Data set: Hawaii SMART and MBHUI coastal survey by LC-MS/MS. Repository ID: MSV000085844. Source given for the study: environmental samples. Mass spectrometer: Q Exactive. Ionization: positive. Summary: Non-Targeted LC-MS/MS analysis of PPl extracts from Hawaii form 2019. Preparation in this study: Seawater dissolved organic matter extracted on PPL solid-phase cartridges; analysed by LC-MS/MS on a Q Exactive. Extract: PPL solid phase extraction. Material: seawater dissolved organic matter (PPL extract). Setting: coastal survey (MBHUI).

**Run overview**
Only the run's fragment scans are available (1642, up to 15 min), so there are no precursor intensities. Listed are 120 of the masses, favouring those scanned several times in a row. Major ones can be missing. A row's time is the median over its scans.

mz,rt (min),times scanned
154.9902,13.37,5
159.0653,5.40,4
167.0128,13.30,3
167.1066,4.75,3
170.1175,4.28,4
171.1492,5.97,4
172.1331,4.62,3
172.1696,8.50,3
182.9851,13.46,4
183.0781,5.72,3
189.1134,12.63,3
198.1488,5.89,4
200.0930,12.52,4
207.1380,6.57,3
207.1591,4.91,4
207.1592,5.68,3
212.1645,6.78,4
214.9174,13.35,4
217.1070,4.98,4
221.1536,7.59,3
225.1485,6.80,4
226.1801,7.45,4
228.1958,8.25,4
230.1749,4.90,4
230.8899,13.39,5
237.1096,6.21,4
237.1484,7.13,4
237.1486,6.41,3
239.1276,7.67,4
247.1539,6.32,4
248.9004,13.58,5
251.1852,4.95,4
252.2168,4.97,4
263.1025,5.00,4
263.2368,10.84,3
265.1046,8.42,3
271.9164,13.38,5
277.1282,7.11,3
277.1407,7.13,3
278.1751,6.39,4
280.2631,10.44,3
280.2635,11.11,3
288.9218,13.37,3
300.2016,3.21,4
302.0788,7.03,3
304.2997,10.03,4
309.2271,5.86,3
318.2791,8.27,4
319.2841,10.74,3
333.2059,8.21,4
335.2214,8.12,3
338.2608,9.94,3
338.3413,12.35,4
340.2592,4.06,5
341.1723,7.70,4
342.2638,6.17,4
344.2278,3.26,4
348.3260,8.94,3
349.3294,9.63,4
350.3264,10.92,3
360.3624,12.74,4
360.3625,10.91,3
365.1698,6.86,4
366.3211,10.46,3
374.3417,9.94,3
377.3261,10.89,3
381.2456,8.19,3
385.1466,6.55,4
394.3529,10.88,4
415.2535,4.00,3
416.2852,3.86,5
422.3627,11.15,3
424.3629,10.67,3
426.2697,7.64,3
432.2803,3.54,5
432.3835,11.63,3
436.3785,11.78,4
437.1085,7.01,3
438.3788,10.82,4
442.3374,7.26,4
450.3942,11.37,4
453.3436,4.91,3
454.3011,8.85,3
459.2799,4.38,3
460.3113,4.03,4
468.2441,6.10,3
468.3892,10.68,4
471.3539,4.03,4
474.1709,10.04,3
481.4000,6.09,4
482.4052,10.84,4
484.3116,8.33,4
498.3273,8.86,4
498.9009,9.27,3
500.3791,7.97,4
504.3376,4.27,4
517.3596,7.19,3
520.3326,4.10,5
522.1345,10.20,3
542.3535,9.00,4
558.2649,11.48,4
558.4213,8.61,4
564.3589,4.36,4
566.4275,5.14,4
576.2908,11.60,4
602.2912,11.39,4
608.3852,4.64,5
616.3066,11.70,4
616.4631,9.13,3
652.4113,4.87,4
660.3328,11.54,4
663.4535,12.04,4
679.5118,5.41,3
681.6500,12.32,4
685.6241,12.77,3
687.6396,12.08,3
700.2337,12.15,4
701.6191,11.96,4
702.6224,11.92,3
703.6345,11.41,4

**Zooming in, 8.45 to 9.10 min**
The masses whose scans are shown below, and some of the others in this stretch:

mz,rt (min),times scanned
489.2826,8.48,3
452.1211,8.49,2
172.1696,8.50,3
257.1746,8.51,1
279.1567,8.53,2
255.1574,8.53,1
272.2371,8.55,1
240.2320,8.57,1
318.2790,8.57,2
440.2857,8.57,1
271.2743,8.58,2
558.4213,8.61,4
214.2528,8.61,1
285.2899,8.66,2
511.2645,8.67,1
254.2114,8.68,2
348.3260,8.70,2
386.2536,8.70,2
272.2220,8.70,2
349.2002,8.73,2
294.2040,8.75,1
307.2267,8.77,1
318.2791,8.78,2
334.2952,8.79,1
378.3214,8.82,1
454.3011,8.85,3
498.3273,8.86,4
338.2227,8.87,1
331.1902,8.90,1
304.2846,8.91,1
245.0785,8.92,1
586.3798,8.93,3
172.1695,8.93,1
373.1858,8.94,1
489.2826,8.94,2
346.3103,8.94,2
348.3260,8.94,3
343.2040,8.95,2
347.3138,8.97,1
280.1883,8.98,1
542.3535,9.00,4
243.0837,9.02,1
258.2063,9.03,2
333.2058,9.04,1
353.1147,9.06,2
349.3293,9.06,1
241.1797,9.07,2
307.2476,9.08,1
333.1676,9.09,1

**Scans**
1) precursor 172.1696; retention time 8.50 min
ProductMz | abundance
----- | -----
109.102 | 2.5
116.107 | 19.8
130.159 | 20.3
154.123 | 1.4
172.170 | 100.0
Likely formula C10H21NO ([M+H]+, ion C10H22NO+). Class: Carboxylic acids and derivatives.
Structure candidates for C10H21NO [M+H]+, most likely first: N,N-Dibutylacetamide, CCCCN(CCCC)C(C)=O: 0.17 | something else: 0.83
Assigned peaks: 109.102 = C8H13+ | 116.107 = C6H14NO+ | 130.159 = C8H20N+ | 172.170 = C10H22NO+ precursor

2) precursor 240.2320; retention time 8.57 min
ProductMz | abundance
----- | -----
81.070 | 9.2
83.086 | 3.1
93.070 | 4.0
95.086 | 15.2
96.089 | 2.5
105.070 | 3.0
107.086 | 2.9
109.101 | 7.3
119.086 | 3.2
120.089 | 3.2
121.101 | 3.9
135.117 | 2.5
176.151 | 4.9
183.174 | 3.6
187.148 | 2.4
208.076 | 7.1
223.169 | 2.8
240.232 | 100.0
Composition C15H30NO+; not identified further. Possibly formed in the source.
Assigned peaks: 81.070 = C6H9+ | 83.086 = C6H11+ | 93.070 = C7H9+ | 95.086 = C7H11+ | 105.070 = C8H9+ | 107.086 = C8H11+ | 109.101 = C8H13+ | 119.086 = C9H11+ | 121.101 = C9H13+ | 183.174 = C12H23O+ | 240.232 = C15H30NO+ precursor

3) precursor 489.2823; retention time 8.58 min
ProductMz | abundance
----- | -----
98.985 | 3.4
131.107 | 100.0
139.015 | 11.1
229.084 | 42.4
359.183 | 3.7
Likely formula C21H45O10P ([M+H]+, ion C21H46O10P+). Class: Organic phosphoric acids and derivatives.
Structure candidates for C21H45O10P [M+H]+, most likely first: tris[3-(3-methoxypropoxy)propyl] phosphate, COCCCOCCCOP(=O)(OCCCOCCCOC)OCCCOCCCOC: 0.20 | COCC(C)OCC(C)OP(=O)(OC(C)COC(C)COC)OC(C)COC(C)COC (in silico): 0.06 | tris[1-(1-methoxypropoxy)propyl] phosphate, CCC(OC)OC(CC)OP(=O)(OC(CC)OC(CC)OC)OC(CC)OC(CC)OC: 0.04 | something else: 0.70
Assigned peaks: 131.107 = C7H15O2+ | 139.015 = C3H8O4P+ | 229.084 = C7H18O6P+

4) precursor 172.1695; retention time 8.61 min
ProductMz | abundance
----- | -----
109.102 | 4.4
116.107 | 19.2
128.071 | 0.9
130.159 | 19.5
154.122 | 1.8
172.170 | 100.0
Likely formula C10H21NO ([M+H]+, ion C10H22NO+).
Structure candidates for C10H21NO [M+H]+, most likely first: N,N-Dibutylacetamide, CCCCN(CCCC)C(C)=O: 0.14 | something else: 0.86
Assigned peaks: 109.102 = C8H13+ | 116.107 = C6H14NO+ | 130.159 = C8H20N+ | 172.170 = C10H22NO+ precursor

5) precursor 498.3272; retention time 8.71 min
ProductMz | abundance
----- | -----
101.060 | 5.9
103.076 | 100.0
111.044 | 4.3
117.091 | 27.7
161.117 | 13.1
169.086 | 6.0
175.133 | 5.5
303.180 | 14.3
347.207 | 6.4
Likely formula C23H44O10 ([M+NH4]+, ion C23H48NO10+).
Assigned peaks: 101.060 = C5H9O2+ | 103.076 = C5H11O2+ | 111.044 = C6H7O2+ | 117.091 = C6H13O2+ | 161.117 = C8H17O3+ | 169.086 = C9H13O3+ | 175.133 = C9H19O3+

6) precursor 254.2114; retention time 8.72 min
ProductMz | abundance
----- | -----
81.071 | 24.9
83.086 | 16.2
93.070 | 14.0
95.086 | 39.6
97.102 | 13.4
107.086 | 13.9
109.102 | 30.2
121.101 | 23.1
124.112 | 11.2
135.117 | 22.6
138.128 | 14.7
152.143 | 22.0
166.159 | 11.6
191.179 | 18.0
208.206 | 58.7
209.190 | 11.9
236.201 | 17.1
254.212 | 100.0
Composition C15H28NO2+; not identified further.
Assigned peaks: 81.071 = C6H9+ | 83.086 = C6H11+ | 93.070 = C7H9+ | 95.086 = C7H11+ | 97.102 = C7H13+ | 107.086 = C8H11+ | 109.102 = C8H13+ | 121.101 = C9H13+ | 124.112 = C8H14N+ | 135.117 = C10H15+ | 138.128 = C9H16N+ | 152.143 = C10H18N+ | 166.159 = C11H20N+ | 191.179 = C14H23+ | 208.206 = C14H26N+ | 209.190 = C14H25O+ | 236.201 = C15H26NO+ | 254.212 = C15H28NO2+ precursor

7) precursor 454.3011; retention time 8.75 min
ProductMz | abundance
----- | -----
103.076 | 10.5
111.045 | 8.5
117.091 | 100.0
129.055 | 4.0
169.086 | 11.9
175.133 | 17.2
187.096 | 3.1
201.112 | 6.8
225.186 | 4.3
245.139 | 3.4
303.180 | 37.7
Likely formula C21H40O9 ([M+NH4]+, ion C21H44NO9+).
Assigned peaks: 103.076 = C5H11O2+ | 111.045 = C6H7O2+ | 117.091 = C6H13O2+ | 169.086 = C9H13O3+ | 175.133 = C9H19O3+ | 201.112 = C10H17O4+ | 225.186 = C14H25O2+

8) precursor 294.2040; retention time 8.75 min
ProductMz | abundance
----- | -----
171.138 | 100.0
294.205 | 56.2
Likely formula C15H29NO3 ([M+Na]+, ion C15H29NNaO3+). This ion alone may not settle the call.
Assigned peaks: 171.138 = C10H19O2+ | 294.205 = C15H29NNaO3+ precursor

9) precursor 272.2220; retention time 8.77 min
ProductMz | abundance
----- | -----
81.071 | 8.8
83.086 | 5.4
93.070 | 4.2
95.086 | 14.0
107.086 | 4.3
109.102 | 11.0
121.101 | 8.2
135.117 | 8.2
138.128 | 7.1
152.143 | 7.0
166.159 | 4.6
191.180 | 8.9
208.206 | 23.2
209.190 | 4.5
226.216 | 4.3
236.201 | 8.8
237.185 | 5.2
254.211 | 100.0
Appears at about the same time as scan 8, and together they fit one molecule, C15H29NO3, as [M+Na]+ there and [M+H]+ here. The ion is then C15H30NO3+.
Structure candidates for C15H29NO3 [M+H]+, most likely first: 15-amino-15-oxopentadecanoic acid, NC(=O)CCCCCCCCCCCCCC(=O)O (in silico): 0.16 | something else: 0.84
Assigned peaks: 81.071 = C6H9+ | 83.086 = C6H11+ | 93.070 = C7H9+ | 95.086 = C7H11+ | 107.086 = C8H11+ | 109.102 = C8H13+ | 121.101 = C9H13+ | 135.117 = C10H15+ | 138.128 = C9H16N+ | 152.143 = C10H18N+ | 166.159 = C11H20N+ | 191.180 = C14H23+ | 208.206 = C14H26N+ | 209.190 = C14H25O+ | 226.216 = C14H28NO+ | 237.185 = C15H25O2+ | 254.211 = C15H28NO2+

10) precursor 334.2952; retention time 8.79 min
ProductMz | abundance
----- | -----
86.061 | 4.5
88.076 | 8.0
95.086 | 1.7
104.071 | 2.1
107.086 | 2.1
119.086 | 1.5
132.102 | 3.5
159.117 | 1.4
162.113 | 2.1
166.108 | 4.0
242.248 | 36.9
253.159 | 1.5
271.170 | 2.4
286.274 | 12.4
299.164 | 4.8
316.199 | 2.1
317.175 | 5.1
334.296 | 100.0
Composition C18H40NO4+; not identified further. Class: Organonitrogen compounds.
Assigned peaks: 86.061 = C4H8NO+ | 88.076 = C4H10NO+ | 95.086 = C7H11+ | 104.071 = C4H10NO2+ | 107.086 = C8H11+ | 119.086 = C9H11+ | 132.102 = C6H14NO2+ | 162.113 = C7H16NO3+ | 166.108 = C6H16NO4+ | 242.248 = C15H32NO+ | 286.274 = C17H36NO2+ | 334.296 = C18H40NO4+ precursor

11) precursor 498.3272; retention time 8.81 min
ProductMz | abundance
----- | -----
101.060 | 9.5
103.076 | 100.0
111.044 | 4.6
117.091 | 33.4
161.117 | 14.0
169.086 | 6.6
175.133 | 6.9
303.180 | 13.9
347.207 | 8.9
Likely formula C23H44O10 ([M+NH4]+, ion C23H48NO10+).
Assigned peaks: 101.060 = C5H9O2+ | 103.076 = C5H11O2+ | 111.044 = C6H7O2+ | 117.091 = C6H13O2+ | 161.117 = C8H17O3+ | 169.086 = C9H13O3+ | 175.133 = C9H19O3+

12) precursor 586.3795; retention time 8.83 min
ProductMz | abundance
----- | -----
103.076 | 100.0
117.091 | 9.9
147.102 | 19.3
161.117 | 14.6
Likely formula C27H52O12 ([M+NH4]+, ion C27H56NO12+).
Assigned peaks: 103.076 = C5H11O2+ | 117.091 = C6H13O2+ | 147.102 = C7H15O3+ | 161.117 = C8H17O3+

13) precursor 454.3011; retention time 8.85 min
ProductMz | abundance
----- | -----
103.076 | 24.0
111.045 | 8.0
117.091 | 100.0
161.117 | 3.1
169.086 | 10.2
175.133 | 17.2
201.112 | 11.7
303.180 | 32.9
Likely formula C21H40O9 ([M+NH4]+, ion C21H44NO9+).
Assigned peaks: 103.076 = C5H11O2+ | 111.045 = C6H7O2+ | 117.091 = C6H13O2+ | 169.086 = C9H13O3+ | 175.133 = C9H19O3+ | 201.112 = C10H17O4+

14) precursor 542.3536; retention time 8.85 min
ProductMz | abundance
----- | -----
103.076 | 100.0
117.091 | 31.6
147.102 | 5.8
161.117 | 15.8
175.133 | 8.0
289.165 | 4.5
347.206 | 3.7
Likely formula C25H48O11 ([M+NH4]+, ion C25H52NO11+).
Assigned peaks: 103.076 = C5H11O2+ | 117.091 = C6H13O2+ | 147.102 = C7H15O3+ | 161.117 = C8H17O3+ | 175.133 = C9H19O3+ | 289.165 = C14H25O6+

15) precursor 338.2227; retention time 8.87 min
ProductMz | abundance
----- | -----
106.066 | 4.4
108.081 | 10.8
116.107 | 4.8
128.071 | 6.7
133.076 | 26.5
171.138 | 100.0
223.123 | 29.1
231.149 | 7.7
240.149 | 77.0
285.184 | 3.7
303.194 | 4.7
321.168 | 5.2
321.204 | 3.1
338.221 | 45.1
Likely formula C21H27N3O ([M+H]+, ion C21H28N3O+). Class: Benzene and substituted derivatives.
Structure candidates for C21H27N3O [M+H]+, most likely first: CCCCCC(=O)NC(=Nc1ccc(C)cc1)Nc1ccc(C)cc1 (in silico): 0.15 | something else: 0.85
Assigned peaks: 106.066 = C7H8N+ | 108.081 = C7H10N+ | 116.107 = C6H14NO+ | 133.076 = C8H9N2+ | 223.123 = C15H15N2+ | 231.149 = C14H19N2O+ | 240.149 = C15H18N3+ | 338.221 = C21H28N3O+ precursor

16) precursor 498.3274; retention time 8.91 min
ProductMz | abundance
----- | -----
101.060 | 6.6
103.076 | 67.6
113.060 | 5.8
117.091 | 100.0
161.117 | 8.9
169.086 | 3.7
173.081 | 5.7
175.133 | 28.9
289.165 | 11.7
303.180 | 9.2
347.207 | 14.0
Likely formula C23H44O10 ([M+NH4]+, ion C23H48NO10+).
Assigned peaks: 101.060 = C5H9O2+ | 103.076 = C5H11O2+ | 113.060 = C6H9O2+ | 117.091 = C6H13O2+ | 161.117 = C8H17O3+ | 173.081 = C8H13O4+ | 175.133 = C9H19O3+

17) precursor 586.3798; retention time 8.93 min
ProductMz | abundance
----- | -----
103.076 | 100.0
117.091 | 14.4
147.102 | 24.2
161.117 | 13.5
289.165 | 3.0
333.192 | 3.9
Likely formula C27H52O12 ([M+NH4]+, ion C27H56NO12+).
Assigned peaks: 103.076 = C5H11O2+ | 117.091 = C6H13O2+ | 147.102 = C7H15O3+ | 161.117 = C8H17O3+

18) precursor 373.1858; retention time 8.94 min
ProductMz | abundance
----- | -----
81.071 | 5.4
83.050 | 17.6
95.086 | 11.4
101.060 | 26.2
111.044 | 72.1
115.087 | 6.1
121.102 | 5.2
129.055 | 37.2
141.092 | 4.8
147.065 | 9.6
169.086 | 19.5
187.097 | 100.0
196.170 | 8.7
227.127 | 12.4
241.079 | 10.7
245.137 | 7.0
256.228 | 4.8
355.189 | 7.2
Composition C18H29O8+; not identified further.
Assigned peaks: 81.071 = C6H9+ | 83.050 = C5H7O+ | 95.086 = C7H11+ | 101.060 = C5H9O2+ | 111.044 = C6H7O2+ | 121.102 = C9H13+ | 129.055 = C6H9O3+ | 141.092 = C8H13O2+ | 147.065 = C6H11O4+ | 169.086 = C9H13O3+ | 187.097 = C9H15O4+

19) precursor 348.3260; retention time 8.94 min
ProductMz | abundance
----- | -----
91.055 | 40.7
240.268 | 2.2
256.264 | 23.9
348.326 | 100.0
Composition C23H42NO+; not identified further. Class: Benzene and substituted derivatives.
Assigned peaks: 91.055 = C7H7+ | 240.268 = C16H34N+ | 256.264 = C16H34NO+ | 348.326 = C23H42NO+ precursor

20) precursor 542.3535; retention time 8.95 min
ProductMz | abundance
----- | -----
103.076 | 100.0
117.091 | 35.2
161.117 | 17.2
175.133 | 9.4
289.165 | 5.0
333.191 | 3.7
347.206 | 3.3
Likely formula C25H48O11 ([M+NH4]+, ion C25H52NO11+).
Assigned peaks: 103.076 = C5H11O2+ | 117.091 = C6H13O2+ | 161.117 = C8H17O3+ | 175.133 = C9H19O3+ | 289.165 = C14H25O6+

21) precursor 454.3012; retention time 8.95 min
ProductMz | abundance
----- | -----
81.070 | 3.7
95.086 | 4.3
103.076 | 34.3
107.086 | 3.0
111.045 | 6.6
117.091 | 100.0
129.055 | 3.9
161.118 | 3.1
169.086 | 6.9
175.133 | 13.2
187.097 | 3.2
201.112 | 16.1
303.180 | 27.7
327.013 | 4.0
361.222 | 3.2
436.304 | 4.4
Likely formula C21H40O9 ([M+NH4]+, ion C21H44NO9+). A better scan would help confirm this.
Assigned peaks: 95.086 = C7H11+ | 103.076 = C5H11O2+ | 111.045 = C6H7O2+ | 117.091 = C6H13O2+ | 169.086 = C9H13O3+ | 175.133 = C9H19O3+ | 201.112 = C10H17O4+

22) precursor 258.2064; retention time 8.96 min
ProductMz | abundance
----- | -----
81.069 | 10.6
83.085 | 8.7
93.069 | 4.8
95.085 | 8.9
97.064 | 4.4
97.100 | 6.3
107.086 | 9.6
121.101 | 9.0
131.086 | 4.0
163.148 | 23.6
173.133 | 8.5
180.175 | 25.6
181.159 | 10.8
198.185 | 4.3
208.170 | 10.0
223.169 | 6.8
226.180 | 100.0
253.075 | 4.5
Likely formula C14H27NO3 ([M+H]+, ion C14H28NO3+). Class: Fatty Acyls.
Structure candidates for C14H27NO3 [M+H]+, most likely first: COC(=O)CCCCCCCCCCCC(N)=O (in silico): 0.09 | 14-amino-14-oxotetradecanoic acid, NC(=O)CCCCCCCCCCCCC(=O)O (in silico): 0.03 | something else: 0.88
Assigned peaks: 81.069 = C6H9+ | 83.085 = C6H11+ | 93.069 = C7H9+ | 95.085 = C7H11+ | 107.086 = C8H11+ | 121.101 = C9H13+ | 163.148 = C12H19+ | 173.133 = C13H17+ | 180.175 = C12H22N+ | 181.159 = C12H21O+ | 198.185 = C12H24NO+ | 208.170 = C13H22NO+ | 223.169 = C14H23O2+ | 226.180 = C13H24NO2+

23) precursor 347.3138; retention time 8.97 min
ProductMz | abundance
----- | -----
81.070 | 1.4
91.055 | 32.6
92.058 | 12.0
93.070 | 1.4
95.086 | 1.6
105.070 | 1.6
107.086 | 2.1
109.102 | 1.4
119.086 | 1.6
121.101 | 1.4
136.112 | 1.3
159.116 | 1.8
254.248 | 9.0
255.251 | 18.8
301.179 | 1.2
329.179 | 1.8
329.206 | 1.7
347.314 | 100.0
Likely formula C23H40NO ([M]+, ion C23H40NO+). Class: Benzene and substituted derivatives. What was isolated is the M+1 isotope of that ion.

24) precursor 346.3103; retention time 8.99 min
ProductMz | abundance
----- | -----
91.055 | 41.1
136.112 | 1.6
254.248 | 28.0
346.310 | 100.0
Likely formula C23H40NO ([M]+, ion C23H40NO+). Class: Benzene and substituted derivatives.
Structure candidates for C23H40NO [M]+, most likely first: CC(=O)CCCCCCCCCCCC[N+](C)(C)Cc1ccccc1: 0.06 | CCCCCCCCCCCC(=O)CC[N+](C)(C)Cc1ccccc1 (in silico): 0.04 | CCCCCCCCC(=O)CCCCC[N+](C)(C)Cc1ccccc1 (in silico): 0.03 | something else: 0.87
Assigned peaks: 91.055 = C7H7+ | 254.248 = C16H32NO+ | 346.310 = C23H40NO+ precursor

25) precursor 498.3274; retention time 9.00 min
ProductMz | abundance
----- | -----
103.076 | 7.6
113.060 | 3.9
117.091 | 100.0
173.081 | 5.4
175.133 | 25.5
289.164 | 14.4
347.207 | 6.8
Likely formula C23H44O10 ([M+NH4]+, ion C23H48NO10+).
Assigned peaks: 103.076 = C5H11O2+ | 117.091 = C6H13O2+ | 173.081 = C8H13O4+ | 175.133 = C9H19O3+

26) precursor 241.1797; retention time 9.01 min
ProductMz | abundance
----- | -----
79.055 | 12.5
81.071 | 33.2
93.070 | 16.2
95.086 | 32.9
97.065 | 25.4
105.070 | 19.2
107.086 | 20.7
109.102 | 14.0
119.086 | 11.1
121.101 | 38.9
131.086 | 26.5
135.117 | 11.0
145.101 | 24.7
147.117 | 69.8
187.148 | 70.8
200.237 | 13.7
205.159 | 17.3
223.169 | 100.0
Appears at about the same time as scan 22, and the two masses fit one molecule, C14H27NO3, as [M+H]+ there and [M+H-NH3]+ here. From this scan alone: A weak lead: FA 14:2;O, C14H24O3, [M+H]+.
Assigned peaks: 79.055 = C6H7+ | 81.071 = C6H9+ | 93.070 = C7H9+ | 95.086 = C7H11+ | 97.065 = C6H9O+ | 105.070 = C8H9+ | 107.086 = C8H11+ | 109.102 = C8H13+ | 119.086 = C9H11+ | 121.101 = C9H13+ | 131.086 = C10H11+ | 135.117 = C10H15+ | 145.101 = C11H13+ | 147.117 = C11H15+ | 187.148 = C14H19+ | 205.159 = C14H21O+ | 223.169 = C14H23O2+

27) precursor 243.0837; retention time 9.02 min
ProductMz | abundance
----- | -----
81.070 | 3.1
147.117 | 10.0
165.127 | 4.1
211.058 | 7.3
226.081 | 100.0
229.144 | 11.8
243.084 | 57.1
Candidate ion formulas, none certain: C15H15OS+ 0.86.

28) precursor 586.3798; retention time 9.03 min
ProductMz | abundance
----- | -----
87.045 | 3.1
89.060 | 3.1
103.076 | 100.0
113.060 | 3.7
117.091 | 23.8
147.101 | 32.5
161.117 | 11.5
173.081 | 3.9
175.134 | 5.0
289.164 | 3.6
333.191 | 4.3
Likely formula C27H52O12 ([M+NH4]+, ion C27H56NO12+).
Assigned peaks: 103.076 = C5H11O2+ | 117.091 = C6H13O2+ | 147.101 = C7H15O3+ | 161.117 = C8H17O3+ | 175.134 = C9H19O3+

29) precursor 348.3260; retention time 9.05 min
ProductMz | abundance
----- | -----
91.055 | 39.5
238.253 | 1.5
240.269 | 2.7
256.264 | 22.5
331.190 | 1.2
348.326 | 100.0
Composition C23H42NO+; not identified further. Class: Benzene and substituted derivatives.
Assigned peaks: 91.055 = C7H7+ | 240.269 = C16H34N+ | 256.264 = C16H34NO+ | 348.326 = C23H42NO+ precursor

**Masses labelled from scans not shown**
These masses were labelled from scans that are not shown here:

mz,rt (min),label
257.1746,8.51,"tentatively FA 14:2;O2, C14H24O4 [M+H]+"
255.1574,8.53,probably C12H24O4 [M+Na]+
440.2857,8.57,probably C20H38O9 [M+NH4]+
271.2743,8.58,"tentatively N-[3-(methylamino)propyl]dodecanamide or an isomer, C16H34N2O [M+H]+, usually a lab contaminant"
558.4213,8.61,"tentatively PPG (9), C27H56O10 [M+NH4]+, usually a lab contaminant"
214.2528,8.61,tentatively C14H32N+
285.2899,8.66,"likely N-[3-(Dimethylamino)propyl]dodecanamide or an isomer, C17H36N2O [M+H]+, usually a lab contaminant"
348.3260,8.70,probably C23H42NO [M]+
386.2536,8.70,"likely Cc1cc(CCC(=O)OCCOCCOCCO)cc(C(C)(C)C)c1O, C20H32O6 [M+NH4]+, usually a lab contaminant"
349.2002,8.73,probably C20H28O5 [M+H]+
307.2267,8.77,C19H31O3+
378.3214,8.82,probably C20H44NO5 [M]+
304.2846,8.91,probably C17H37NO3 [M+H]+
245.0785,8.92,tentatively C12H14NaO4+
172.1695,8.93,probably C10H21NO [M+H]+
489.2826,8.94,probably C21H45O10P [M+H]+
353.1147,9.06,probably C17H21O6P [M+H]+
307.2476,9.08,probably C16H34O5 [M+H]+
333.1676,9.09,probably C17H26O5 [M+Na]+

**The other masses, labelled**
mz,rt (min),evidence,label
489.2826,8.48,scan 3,probably C21H45O10P [M+H]+
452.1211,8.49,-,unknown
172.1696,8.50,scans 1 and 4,probably C10H21NO [M+H]+
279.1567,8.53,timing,probably [M+Na]+ of the molecule that gives 257.1746 (tentatively FA 14:2;O2)
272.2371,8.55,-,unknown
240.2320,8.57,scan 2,C15H30NO+
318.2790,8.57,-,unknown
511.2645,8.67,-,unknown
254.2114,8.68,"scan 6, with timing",probably [M+H-H2O]+ of the molecule that gives 272.2220 (C15H29NO3)
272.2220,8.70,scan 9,probably C15H29NO3 [M+H]+
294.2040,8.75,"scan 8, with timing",probably [M+Na]+ of the molecule that gives 272.2220 (C15H29NO3)
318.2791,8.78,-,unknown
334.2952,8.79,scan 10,C18H40NO4+
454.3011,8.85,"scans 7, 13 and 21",probably C21H40O9 [M+NH4]+
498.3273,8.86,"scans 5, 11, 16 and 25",probably C23H44O10 [M+NH4]+
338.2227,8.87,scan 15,probably C21H27N3O [M+H]+
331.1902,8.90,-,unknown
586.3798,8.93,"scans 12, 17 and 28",probably C27H52O12 [M+NH4]+
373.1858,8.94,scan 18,C18H29O8+
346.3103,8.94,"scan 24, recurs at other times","probably C23H40NO [M]+ (perhaps background, or a peak's tail)"
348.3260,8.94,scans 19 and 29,C23H42NO+
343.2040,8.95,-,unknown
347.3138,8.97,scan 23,perhaps an isotope peak of C23H40NO+
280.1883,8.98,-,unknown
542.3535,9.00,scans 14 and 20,probably C25H48O11 [M+NH4]+
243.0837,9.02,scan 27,unknown
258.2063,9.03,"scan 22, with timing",probably [M+NH4]+ of the molecule that gives 241.1797 (tentatively FA 14:2;O)
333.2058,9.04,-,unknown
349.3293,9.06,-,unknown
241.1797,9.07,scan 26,"tentatively FA 14:2;O, C14H24O3 [M+H]+"

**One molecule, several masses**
- At 8.51 min, 2 masses probably come from one molecule, tentatively FA 14:2;O2 (C14H24O4): 257.1746 [M+H]+ and 279.1567 [M+Na]+.
- At 8.70 min, 3 masses probably come from one molecule, C15H29NO3: 272.2220 [M+H]+, 294.2040 [M+Na]+ and 254.2114 [M+H-H2O]+.
- At 9.07 min, 2 masses probably come from one molecule, tentatively FA 14:2;O (C14H24O3): 241.1797 [M+H]+ and 258.2063 [M+NH4]+.